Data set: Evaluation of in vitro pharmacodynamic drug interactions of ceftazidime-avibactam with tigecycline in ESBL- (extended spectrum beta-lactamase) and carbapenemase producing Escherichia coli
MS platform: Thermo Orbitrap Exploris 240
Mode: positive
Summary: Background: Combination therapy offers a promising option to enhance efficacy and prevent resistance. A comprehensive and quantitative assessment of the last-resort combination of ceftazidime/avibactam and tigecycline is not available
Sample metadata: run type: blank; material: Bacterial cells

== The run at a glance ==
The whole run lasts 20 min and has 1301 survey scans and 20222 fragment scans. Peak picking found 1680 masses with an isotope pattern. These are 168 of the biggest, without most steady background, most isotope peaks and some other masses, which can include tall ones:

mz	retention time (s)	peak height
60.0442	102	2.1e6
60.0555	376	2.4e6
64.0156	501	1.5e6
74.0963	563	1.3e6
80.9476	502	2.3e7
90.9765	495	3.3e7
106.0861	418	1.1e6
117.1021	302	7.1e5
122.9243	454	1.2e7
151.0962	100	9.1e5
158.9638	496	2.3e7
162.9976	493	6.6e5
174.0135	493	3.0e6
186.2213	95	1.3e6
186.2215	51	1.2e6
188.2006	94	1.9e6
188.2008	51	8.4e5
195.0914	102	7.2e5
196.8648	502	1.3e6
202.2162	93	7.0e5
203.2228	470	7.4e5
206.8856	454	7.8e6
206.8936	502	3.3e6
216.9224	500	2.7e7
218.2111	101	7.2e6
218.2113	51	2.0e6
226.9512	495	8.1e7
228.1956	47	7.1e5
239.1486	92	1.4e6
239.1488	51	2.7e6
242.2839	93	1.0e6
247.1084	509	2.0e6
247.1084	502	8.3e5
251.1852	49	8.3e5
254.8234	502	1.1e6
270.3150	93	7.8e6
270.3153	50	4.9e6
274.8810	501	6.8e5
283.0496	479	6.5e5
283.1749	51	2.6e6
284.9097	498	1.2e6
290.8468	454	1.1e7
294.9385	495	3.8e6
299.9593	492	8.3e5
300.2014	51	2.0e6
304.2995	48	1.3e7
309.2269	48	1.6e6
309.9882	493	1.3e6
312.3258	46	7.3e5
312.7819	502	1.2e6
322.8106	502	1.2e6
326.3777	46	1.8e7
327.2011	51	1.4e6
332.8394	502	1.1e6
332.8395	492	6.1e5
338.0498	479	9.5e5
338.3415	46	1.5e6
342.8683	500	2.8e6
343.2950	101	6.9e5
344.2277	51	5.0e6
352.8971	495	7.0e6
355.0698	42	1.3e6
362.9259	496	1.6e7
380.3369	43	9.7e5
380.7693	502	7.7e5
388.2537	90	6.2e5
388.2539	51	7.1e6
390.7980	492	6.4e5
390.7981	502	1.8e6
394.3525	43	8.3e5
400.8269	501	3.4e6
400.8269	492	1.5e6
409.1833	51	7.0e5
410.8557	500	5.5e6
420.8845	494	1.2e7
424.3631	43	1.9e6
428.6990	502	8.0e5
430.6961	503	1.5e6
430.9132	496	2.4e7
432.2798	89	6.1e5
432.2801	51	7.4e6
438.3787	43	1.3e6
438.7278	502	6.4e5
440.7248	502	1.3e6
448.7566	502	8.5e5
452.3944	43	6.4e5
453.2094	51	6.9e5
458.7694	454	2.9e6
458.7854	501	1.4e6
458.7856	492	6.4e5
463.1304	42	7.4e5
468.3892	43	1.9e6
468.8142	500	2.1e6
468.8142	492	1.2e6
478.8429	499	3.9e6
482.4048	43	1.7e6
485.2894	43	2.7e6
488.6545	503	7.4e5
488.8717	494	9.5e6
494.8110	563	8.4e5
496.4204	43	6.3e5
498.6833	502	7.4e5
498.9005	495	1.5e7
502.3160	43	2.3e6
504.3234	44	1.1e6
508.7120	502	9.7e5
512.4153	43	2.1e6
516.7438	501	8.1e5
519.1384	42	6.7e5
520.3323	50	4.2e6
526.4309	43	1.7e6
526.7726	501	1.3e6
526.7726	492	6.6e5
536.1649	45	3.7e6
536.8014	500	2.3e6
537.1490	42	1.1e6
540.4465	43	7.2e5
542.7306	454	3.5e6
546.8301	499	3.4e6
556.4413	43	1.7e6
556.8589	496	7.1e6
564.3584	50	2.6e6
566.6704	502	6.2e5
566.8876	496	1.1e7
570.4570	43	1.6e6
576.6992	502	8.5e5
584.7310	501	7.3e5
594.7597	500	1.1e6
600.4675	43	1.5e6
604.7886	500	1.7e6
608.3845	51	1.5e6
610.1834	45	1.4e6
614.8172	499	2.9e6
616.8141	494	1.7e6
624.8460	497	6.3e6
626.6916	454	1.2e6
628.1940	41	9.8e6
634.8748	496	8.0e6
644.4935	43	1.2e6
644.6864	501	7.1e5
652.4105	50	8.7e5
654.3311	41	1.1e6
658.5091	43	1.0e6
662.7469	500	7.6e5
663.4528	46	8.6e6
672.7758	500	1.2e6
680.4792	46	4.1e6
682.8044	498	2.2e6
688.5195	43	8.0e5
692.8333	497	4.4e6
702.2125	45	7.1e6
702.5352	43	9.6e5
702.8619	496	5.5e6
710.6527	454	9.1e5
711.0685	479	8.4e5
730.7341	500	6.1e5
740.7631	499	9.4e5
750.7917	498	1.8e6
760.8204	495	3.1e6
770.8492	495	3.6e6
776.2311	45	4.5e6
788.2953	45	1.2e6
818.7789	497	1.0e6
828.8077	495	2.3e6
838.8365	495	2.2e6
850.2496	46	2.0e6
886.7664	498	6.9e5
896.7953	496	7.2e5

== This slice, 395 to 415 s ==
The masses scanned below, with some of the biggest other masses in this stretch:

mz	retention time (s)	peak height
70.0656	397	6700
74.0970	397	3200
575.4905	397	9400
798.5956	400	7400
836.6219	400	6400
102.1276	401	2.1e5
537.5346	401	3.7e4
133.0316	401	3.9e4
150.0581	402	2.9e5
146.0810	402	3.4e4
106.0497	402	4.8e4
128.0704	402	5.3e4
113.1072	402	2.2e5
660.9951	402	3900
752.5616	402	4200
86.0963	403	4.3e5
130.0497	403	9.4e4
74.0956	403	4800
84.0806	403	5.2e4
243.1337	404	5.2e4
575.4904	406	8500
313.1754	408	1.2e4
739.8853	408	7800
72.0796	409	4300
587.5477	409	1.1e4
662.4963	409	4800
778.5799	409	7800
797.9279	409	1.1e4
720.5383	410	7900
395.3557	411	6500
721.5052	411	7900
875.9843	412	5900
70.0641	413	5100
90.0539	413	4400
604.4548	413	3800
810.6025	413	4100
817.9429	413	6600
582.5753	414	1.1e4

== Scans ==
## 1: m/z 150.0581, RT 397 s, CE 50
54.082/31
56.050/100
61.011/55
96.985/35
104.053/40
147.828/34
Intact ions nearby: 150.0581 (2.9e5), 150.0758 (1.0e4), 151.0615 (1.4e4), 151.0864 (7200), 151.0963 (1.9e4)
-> Likely formula C5H11NO2S ([M+H]+, ion C5H12NO2S+). (p = 0.95).
Peak assignments: 56.050 = C3H6N+ loss of C2H6O2S; 61.011 = C2H5S+ loss of C3H7NO2; 104.053 = C4H10NS+ loss of CH2O2
Possible structures for C5H11NO2S [M+H]+ (probability): Methionine, CSCCC(N)C(=O)O: 0.47; not listed: 0.53

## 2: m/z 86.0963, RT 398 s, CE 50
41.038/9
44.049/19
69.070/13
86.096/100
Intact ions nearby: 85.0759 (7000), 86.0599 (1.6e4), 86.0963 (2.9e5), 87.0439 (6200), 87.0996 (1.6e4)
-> The ion is C5H12N+. Possibly formed in the source. (p = 1.00).
Peak assignments: 41.038 = C3H5+ loss of C2H7N; 44.049 = C2H6N+ loss of C3H6; 69.070 = C5H9+ loss of NH3; 86.096 = C5H12N+ (precursor)

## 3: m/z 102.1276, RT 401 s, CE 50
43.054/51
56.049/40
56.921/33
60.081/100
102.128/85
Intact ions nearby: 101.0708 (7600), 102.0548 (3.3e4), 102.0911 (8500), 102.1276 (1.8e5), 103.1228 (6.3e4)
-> The ion is C6H16N+. (p = 1.00).
Peak assignments: 43.054 = C3H7+ loss of C3H9N; 60.081 = C3H10N+ loss of C3H6; 102.128 = C6H16N+ (precursor)

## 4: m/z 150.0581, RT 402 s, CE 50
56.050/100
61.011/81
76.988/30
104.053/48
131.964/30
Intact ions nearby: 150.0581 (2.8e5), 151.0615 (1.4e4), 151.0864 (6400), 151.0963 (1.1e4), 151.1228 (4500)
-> Likely formula C5H11NO2S ([M+H]+, ion C5H12NO2S+). (p = 0.82).
Peak assignments: 56.050 = C3H6N+ loss of C2H6O2S; 61.011 = C2H5S+ loss of C3H7NO2; 104.053 = C4H10NS+ loss of CH2O2
Possible structures for C5H11NO2S [M+H]+ (probability): Methionine, CSCCC(N)C(=O)O: 0.32; not listed: 0.68

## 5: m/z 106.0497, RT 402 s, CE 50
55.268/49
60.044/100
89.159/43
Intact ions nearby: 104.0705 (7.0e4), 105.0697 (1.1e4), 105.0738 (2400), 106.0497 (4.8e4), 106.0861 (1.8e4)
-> Likely formula C3H7NO3 ([M+H]+, ion C3H8NO3+). A better scan would help confirm this. (p = 0.74).
Peak assignments: 60.044 = C2H6NO+ loss of CH2O2
Possible structures for C3H7NO3 [M+H]+ (probability): SERINE, NC(CO)C(=O)O: 0.23; not listed: 0.77

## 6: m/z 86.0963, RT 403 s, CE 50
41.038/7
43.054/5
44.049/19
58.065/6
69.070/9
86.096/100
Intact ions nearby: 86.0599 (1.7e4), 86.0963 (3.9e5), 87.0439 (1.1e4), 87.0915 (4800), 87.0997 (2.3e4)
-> The ion is C5H12N+. (p = 1.00).
Peak assignments: 41.038 = C3H5+ loss of C2H7N; 43.054 = C3H7+ loss of C2H5N; 44.049 = C2H6N+ loss of C3H6; 58.065 = C3H8N+ loss of C2H4; 69.070 = C5H9+ loss of NH3; 86.096 = C5H12N+ (precursor)

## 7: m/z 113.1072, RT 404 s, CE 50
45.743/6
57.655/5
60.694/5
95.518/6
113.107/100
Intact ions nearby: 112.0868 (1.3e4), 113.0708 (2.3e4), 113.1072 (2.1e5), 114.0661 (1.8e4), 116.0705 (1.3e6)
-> Tentative composition C6H13N2+. This ion alone may not settle the call.

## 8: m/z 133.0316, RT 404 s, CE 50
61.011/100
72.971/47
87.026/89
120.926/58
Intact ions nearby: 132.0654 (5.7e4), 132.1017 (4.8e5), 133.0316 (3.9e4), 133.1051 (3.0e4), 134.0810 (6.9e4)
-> The ion is C5H9O2S+. (p = 0.90).
Peak assignments: 61.011 = C2H5S+ loss of C3H4O2; 87.026 = C4H7S+ loss of CH2O2

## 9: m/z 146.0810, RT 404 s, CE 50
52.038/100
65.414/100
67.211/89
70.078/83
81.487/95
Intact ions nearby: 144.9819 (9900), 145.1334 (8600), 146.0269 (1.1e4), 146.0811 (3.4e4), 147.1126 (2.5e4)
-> The ion is C6H12NO3+. This ion alone may not settle the call. Some main peaks are unassigned, so the spectrum may be mixed.

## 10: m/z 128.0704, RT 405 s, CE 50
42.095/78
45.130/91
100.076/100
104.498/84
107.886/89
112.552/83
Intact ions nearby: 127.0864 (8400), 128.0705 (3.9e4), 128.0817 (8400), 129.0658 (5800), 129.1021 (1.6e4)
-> The ion is C6H10NO2+. A better scan would help confirm this. Some main peaks are unassigned, so the spectrum may be mixed.

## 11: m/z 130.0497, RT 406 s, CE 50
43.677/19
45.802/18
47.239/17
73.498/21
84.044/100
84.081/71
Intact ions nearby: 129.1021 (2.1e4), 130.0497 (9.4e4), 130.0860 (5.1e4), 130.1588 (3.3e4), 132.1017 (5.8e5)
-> The ion is C5H8NO3+. Some main peaks are unassigned, so the spectrum may be mixed.

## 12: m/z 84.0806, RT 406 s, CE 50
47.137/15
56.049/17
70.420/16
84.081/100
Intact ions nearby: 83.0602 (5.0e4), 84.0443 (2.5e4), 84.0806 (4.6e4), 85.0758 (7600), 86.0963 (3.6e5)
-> The ion is C5H10N+. A better scan would help confirm this.

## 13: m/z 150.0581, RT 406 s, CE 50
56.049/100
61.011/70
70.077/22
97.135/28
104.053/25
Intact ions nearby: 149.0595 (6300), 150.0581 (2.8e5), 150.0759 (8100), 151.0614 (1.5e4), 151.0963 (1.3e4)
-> Likely formula C5H11NO2S ([M+H]+, ion C5H12NO2S+). (p = 0.82).
Peak assignments: 56.049 = C3H6N+ loss of C2H6O2S; 61.011 = C2H5S+ loss of C3H7NO2; 104.053 = C4H10NS+ loss of CH2O2
Possible structures for C5H11NO2S [M+H]+ (probability): Methionine, CSCCC(N)C(=O)O: 0.32; not listed: 0.68

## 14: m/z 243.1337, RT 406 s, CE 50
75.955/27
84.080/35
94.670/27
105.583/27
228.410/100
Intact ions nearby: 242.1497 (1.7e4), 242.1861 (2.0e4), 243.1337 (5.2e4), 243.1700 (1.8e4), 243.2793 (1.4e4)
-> The ion is C11H19N2O4+. A better scan would help confirm this. Some main peaks are unassigned, so the spectrum may be mixed.

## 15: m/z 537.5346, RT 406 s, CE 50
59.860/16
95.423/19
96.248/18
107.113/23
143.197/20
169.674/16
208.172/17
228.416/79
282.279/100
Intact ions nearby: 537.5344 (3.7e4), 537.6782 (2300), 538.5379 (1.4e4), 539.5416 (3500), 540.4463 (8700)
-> The ion is C34H69N2O2+. Some main peaks are unassigned, so the spectrum may be mixed.

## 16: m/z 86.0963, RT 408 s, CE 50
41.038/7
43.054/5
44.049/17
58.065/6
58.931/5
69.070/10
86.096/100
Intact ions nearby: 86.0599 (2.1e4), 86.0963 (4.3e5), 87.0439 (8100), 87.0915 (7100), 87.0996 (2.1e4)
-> The ion is C5H12N+. (p = 1.00).
Peak assignments: 41.038 = C3H5+ loss of C2H7N; 43.054 = C3H7+ loss of C2H5N; 44.049 = C2H6N+ loss of C3H6; 58.065 = C3H8N+ loss of C2H4; 69.070 = C5H9+ loss of NH3; 86.096 = C5H12N+ (precursor)

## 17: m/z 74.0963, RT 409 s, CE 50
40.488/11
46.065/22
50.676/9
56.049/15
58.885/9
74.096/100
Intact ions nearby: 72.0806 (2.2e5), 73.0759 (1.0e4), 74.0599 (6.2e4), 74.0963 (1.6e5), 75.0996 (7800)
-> The ion is C4H12N+.

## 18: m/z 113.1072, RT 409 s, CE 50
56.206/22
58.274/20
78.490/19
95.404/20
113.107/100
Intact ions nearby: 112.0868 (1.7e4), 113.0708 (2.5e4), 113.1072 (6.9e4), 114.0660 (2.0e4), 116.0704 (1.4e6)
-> Tentative composition C6H13N2+. This ion alone may not settle the call.

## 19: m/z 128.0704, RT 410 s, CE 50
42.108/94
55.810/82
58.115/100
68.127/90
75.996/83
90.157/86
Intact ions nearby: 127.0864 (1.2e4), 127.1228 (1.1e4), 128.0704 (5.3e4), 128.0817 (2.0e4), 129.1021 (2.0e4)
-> The ion is C6H10NO2+. A better scan would help confirm this. Some main peaks are unassigned, so the spectrum may be mixed.

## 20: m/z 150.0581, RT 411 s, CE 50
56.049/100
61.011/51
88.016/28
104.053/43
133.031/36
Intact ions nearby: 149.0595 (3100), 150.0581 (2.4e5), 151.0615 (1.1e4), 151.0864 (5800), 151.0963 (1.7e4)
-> Likely formula C5H11NO2S ([M+H]+, ion C5H12NO2S+). (p = 0.79).
Peak assignments: 56.049 = C3H6N+ loss of C2H6O2S; 61.011 = C2H5S+ loss of C3H7NO2; 104.053 = C4H10NS+ loss of CH2O2; 133.031 = C5H9O2S+ loss of NH3
Possible structures for C5H11NO2S [M+H]+ (probability): Methionine, CSCCC(N)C(=O)O: 0.32; not listed: 0.68

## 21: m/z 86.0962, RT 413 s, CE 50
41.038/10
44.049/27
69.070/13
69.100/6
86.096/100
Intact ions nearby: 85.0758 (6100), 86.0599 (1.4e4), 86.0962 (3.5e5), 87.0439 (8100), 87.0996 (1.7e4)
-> The ion is C5H12N+. Possibly formed in the source. (p = 1.00).
Peak assignments: 41.038 = C3H5+ loss of C2H7N; 44.049 = C2H6N+ loss of C3H6; 69.070 = C5H9+ loss of NH3; 86.096 = C5H12N+ (precursor)

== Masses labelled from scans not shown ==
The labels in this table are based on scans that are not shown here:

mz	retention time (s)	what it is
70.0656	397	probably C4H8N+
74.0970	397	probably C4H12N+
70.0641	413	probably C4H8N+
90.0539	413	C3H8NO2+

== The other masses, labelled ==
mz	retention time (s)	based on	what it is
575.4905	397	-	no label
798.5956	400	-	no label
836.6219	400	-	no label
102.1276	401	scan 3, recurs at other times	C6H16N+ (perhaps background, or a peak's tail)
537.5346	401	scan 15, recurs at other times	probably C34H69N2O2+ (the spectrum may be mixed) (perhaps background, or a peak's tail)
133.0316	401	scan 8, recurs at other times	C5H9O2S+ (perhaps background, or a peak's tail)
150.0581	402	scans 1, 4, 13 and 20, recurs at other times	probably C5H11NO2S [M+H]+ (perhaps background, or a peak's tail)
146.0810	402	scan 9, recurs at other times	probably C6H12NO3+ (the spectrum may be mixed) (perhaps background, or a peak's tail)
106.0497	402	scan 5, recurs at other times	probably C3H7NO3 [M+H]+ (perhaps background, or a peak's tail)
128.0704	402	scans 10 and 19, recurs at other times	probably C6H10NO2+ (the spectrum may be mixed) (perhaps background, or a peak's tail)
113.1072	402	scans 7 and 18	tentatively C6H13N2+
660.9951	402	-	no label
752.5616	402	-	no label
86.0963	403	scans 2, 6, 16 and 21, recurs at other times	C5H12N+ (perhaps background, or a peak's tail)
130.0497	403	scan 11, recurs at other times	probably C5H8NO3+ (the spectrum may be mixed) (perhaps background, or a peak's tail)
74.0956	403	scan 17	probably C4H12N+
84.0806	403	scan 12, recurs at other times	probably C5H10N+ (perhaps background, or a peak's tail)
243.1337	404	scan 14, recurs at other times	probably C11H19N2O4+ (the spectrum may be mixed) (perhaps background, or a peak's tail)
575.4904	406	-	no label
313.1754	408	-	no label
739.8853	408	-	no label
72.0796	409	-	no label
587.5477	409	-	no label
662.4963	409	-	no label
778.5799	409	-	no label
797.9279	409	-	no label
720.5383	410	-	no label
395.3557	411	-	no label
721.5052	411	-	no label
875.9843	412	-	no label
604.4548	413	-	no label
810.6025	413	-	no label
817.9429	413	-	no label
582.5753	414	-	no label